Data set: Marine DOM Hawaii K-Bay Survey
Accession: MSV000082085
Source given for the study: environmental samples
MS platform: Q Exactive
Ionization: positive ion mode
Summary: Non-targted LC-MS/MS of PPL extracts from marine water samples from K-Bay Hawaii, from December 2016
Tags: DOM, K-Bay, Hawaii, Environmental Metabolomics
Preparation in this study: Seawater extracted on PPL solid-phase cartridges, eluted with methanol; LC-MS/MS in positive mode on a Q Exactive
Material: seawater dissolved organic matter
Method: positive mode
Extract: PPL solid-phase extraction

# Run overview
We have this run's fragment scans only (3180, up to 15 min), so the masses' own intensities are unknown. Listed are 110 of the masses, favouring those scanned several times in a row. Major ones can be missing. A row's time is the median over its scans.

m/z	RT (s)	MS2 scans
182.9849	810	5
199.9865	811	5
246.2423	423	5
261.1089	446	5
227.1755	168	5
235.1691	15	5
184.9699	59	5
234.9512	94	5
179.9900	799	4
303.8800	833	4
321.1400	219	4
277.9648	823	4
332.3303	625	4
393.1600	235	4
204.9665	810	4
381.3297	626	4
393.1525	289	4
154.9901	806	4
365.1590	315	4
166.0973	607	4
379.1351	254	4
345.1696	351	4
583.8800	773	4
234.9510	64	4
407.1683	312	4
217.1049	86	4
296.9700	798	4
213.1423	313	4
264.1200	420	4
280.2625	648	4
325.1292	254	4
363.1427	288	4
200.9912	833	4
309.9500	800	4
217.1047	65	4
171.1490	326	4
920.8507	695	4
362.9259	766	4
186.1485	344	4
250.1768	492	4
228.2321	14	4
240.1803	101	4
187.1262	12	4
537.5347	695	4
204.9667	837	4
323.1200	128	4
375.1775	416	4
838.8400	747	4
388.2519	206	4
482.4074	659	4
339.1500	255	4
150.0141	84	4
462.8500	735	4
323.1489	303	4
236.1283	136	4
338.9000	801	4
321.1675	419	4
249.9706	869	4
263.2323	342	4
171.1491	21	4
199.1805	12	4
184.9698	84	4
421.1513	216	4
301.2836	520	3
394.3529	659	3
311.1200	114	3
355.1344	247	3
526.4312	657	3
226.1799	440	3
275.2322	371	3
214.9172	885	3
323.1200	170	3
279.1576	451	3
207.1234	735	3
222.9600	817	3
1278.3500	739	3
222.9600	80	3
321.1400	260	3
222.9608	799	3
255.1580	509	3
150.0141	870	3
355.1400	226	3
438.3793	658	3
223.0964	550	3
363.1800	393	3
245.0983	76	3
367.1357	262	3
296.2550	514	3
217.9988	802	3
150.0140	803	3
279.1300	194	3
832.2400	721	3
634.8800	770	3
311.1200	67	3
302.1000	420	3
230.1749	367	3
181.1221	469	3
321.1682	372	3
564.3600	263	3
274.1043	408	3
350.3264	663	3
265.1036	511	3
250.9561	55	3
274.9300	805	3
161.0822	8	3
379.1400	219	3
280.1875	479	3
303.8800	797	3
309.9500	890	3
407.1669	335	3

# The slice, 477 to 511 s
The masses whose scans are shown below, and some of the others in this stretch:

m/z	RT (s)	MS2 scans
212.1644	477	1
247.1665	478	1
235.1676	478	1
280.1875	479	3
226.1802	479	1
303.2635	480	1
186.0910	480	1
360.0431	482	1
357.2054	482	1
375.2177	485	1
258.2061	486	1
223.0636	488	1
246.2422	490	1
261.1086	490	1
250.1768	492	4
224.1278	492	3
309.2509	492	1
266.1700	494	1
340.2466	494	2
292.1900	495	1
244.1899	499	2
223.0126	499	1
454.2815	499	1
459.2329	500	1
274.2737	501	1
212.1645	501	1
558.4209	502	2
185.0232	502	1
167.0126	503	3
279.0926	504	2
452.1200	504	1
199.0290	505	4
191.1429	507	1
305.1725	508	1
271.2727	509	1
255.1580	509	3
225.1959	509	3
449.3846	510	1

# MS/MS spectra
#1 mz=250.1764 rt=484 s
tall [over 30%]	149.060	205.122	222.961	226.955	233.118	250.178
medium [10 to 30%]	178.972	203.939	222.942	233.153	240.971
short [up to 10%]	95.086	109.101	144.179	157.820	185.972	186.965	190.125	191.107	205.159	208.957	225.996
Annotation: Composition C13H25NNaO2+; not identified further. This ion alone may not settle the call. Some main peaks are unassigned, so the spectrum may be mixed.

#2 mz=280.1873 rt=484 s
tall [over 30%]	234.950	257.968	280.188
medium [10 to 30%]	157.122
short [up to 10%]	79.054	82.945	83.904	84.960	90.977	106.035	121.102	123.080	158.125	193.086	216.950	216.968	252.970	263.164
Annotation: Reads as inorganic or metal-containing ion. Confidence 0.80.

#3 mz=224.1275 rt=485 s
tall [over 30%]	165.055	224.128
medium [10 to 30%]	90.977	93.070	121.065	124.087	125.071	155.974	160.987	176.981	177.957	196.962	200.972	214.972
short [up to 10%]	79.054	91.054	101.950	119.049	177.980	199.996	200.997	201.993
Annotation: Best ion formula, uncertain: C12H18NO3+.

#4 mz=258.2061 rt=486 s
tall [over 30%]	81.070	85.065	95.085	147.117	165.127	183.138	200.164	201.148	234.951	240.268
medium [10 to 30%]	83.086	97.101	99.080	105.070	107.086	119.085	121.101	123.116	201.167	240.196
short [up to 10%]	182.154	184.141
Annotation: Best ion formula, uncertain: C14H28NO3+. Confidence 0.79.
Peaks:
81.070 = C6H9+
83.086 = C6H11+
85.065 = C5H9O+
95.085 = C7H11+
97.101 = C7H13+
99.080 = C6H11O+
105.070 = C8H9+
107.086 = C8H11+
119.085 = C9H11+
121.101 = C9H13+
123.116 = C9H15+
147.117 = C11H15+
165.127 = C11H17O+
182.154 = C11H20NO+
183.138 = C11H19O2+
200.164 = C11H22NO2+
201.148 = C11H21O3+
240.196 = C14H26NO2+

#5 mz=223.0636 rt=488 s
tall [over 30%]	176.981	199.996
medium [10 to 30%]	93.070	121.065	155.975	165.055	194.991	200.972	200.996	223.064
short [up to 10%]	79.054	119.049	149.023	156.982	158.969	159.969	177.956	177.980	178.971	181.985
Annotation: Fragments with one fitting formula: 121.065 C8H9O+, 93.070 C7H9+. No formula scored well. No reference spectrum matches.

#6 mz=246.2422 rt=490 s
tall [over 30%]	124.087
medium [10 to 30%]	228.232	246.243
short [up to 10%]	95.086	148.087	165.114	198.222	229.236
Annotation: Composition C14H32NO2+; not identified further.

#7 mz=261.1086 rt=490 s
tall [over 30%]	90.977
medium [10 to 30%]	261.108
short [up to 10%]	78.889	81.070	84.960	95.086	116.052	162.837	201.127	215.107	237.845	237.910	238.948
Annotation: Reads as inorganic or metal-containing ion. Confidence 0.80.

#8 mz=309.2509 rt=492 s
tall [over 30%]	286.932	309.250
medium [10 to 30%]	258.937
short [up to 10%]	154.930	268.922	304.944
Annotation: Composition C16H34N2NaO2+; not identified further. This ion alone may not settle the call.

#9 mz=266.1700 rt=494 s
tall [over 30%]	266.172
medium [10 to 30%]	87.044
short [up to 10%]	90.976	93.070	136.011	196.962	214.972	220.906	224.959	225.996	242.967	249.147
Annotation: Fragments with one fitting formula: 93.070 C7H9+, 87.044 C4H7O2+. No formula scored well. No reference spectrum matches.

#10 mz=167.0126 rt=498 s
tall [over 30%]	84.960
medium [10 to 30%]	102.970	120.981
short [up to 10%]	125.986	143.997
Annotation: Reads as inorganic or metal-containing ion. Confidence 0.80.

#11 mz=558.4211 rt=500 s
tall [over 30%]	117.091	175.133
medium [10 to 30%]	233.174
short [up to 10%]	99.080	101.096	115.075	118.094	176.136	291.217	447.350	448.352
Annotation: [M+NH4]+ of C27H56O10; best candidate, uncertain: PPG (9), CC(O)COC(C)COC(C)COC(C)COC(C)COC(C)COC(C)COC(C)COC(C)CO. Confidence 0.67. Class: Organooxygen compounds.
Peaks:
99.080 = C6H11O+
115.075 = C6H11O2+
117.091 = C6H13O2+
175.133 = C9H19O3+
233.174 = C12H25O4+
Ranked candidates for C27H56O10 [M+NH4]+:
PPG (9), CC(O)COC(C)COC(C)COC(C)COC(C)COC(C)COC(C)COC(C)COC(C)CO 0.67
not listed 0.33

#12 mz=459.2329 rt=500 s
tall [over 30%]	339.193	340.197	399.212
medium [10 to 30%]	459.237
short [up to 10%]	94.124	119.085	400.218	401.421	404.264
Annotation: Likely formula C24H36O7 ([M+Na]+, ion C24H36NaO7+). Confidence 0.95.
Peaks:
119.085 = C9H11+
339.193 = C20H28NaO3+
399.212 = C22H32NaO5+
459.237 = C24H36NaO7+ (precursor)

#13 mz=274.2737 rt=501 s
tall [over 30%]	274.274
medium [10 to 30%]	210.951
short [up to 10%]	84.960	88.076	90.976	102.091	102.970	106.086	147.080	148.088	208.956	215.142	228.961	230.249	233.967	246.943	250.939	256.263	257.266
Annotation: Composition C16H36NO2+; not identified further.

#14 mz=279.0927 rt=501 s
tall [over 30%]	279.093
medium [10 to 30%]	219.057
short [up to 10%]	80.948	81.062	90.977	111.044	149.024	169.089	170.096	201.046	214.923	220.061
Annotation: Best ion formula, uncertain: C18H16OP+.

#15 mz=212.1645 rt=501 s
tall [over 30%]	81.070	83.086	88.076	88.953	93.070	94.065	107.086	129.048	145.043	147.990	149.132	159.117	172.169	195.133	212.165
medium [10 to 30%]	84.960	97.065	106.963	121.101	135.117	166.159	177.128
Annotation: Composition C12H22NO2+; not identified further. Confidence 0.98.
Peaks:
81.070 = C6H9+
83.086 = C6H11+
88.076 = C4H10NO+
93.070 = C7H9+
94.065 = C6H8N+
97.065 = C6H9O+
107.086 = C8H11+
121.101 = C9H13+
135.117 = C10H15+
149.132 = C11H17+
159.117 = C12H15+
166.159 = C11H20N+
177.128 = C12H17O+
212.165 = C12H22NO2+ (precursor)
Ranked candidates for C12H21NO2 [M+H]+:
azacyclotridecane-2,13-dione, O=C1CCCCCCCCCCC(=O)N1 0.10
not listed 0.90

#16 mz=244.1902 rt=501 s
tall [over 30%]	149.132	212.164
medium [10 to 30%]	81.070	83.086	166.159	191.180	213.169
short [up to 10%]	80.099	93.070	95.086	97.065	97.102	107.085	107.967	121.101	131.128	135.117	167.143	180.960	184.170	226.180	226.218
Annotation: Likely formula C13H25NO3 ([M+H]+, ion C13H26NO3+). Confidence 0.95. Class: Fatty Acyls.
Peaks:
81.070 = C6H9+
83.086 = C6H11+
93.070 = C7H9+
95.086 = C7H11+
97.065 = C6H9O+
107.085 = C8H11+
121.101 = C9H13+
135.117 = C10H15+
149.132 = C11H17+
166.159 = C11H20N+
167.143 = C11H19O+
184.170 = C11H22NO+
212.164 = C12H22NO2+
226.180 = C13H24NO2+

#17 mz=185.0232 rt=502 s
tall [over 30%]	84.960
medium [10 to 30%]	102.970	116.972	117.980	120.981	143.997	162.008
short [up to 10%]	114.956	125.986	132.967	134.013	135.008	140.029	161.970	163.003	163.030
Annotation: Reads as calcium adduct ion (CaC5H9N2O3+). This scan alone may not settle the call. Confidence 0.91.

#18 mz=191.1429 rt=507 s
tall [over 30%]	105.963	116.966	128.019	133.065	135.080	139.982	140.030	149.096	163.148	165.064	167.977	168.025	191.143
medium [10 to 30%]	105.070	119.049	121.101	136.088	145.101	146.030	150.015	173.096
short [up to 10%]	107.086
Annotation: Composition C13H19O+; not identified further.

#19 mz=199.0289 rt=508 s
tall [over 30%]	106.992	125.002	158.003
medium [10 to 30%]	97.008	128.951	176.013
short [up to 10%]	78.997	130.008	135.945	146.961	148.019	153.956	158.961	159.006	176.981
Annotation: Reads as inorganic or metal-containing ion. This scan alone may not settle the call. Confidence 0.76.

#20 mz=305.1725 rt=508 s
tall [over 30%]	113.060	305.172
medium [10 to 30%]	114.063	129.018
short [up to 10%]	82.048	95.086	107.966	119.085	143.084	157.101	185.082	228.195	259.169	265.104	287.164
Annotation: Neutral losses: H2O to 287.164. Fragments with one fitting formula: 119.085 C9H11+, 113.060 C6H9O2+, 95.086 C7H11+. No formula scored well. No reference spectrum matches.

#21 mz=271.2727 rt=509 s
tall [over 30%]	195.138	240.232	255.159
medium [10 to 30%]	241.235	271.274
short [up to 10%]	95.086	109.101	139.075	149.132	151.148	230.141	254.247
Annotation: Composition C16H35N2O+; not identified further. Some main peaks are unassigned, so the spectrum may be mixed.

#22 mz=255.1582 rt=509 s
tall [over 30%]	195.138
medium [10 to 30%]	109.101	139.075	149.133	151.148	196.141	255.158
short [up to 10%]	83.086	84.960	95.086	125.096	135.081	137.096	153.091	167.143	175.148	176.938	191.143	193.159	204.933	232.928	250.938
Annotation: Likely formula C14H22O4 ([M+H]+, ion C14H23O4+). Confidence 0.89.
Peaks:
95.086 = C7H11+
109.101 = C8H13+
125.096 = C8H13O+
137.096 = C9H13O+
139.075 = C8H11O2+
149.133 = C11H17+
151.148 = C11H19+
167.143 = C11H19O+
191.143 = C13H19O+
195.138 = C12H19O2+
255.158 = C14H23O4+ (precursor)

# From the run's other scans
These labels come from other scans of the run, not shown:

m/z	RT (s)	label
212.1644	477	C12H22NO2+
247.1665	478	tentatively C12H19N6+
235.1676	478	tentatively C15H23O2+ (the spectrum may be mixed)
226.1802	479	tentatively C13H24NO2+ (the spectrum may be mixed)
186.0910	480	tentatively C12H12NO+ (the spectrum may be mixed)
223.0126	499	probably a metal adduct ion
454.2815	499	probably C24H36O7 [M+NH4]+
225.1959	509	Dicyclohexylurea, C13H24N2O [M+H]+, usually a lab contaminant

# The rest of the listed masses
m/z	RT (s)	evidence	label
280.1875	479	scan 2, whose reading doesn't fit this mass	unknown
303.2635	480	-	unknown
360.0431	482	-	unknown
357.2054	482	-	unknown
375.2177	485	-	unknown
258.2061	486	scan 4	tentatively C14H28NO3+
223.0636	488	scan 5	unknown
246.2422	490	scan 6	probably C14H32NO2+
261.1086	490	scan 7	probably an inorganic or metal-containing ion
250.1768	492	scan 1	probably C13H25NNaO2+ (the spectrum may be mixed)
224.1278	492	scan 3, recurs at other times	tentatively C12H18NO3+ (perhaps background, or a peak's tail)
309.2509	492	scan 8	probably C16H34N2NaO2+
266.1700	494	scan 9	unknown
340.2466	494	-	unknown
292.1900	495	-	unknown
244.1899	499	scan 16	probably C13H25NO3 [M+H]+
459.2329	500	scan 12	probably C24H36O7 [M+Na]+
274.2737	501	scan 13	probably C16H36NO2+
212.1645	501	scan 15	C12H22NO2+
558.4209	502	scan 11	tentatively PPG (9), C27H56O10 [M+NH4]+, usually a lab contaminant
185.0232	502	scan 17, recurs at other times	probably a calcium adduct ion (perhaps background, or a peak's tail)
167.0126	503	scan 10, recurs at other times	probably an inorganic or metal-containing ion (perhaps background, or a peak's tail)
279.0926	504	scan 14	tentatively C18H16OP+
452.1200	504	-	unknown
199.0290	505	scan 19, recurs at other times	probably an inorganic or metal-containing ion (perhaps background, or a peak's tail)
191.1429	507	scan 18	probably C13H19O+
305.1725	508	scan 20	unknown
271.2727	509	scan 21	probably C16H35N2O+ (the spectrum may be mixed)
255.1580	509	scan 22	probably C14H22O4 [M+H]+
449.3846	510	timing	probably [2M+H]+ of the molecule that gives 225.1959 (Dicyclohexylurea), usually a lab contaminant

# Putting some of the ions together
- At 509 s, 2 masses probably come from one molecule, Dicyclohexylurea (C13H24N2O), usually a lab contaminant: 225.1959 [M+H]+ and 449.3846 [2M+H]+.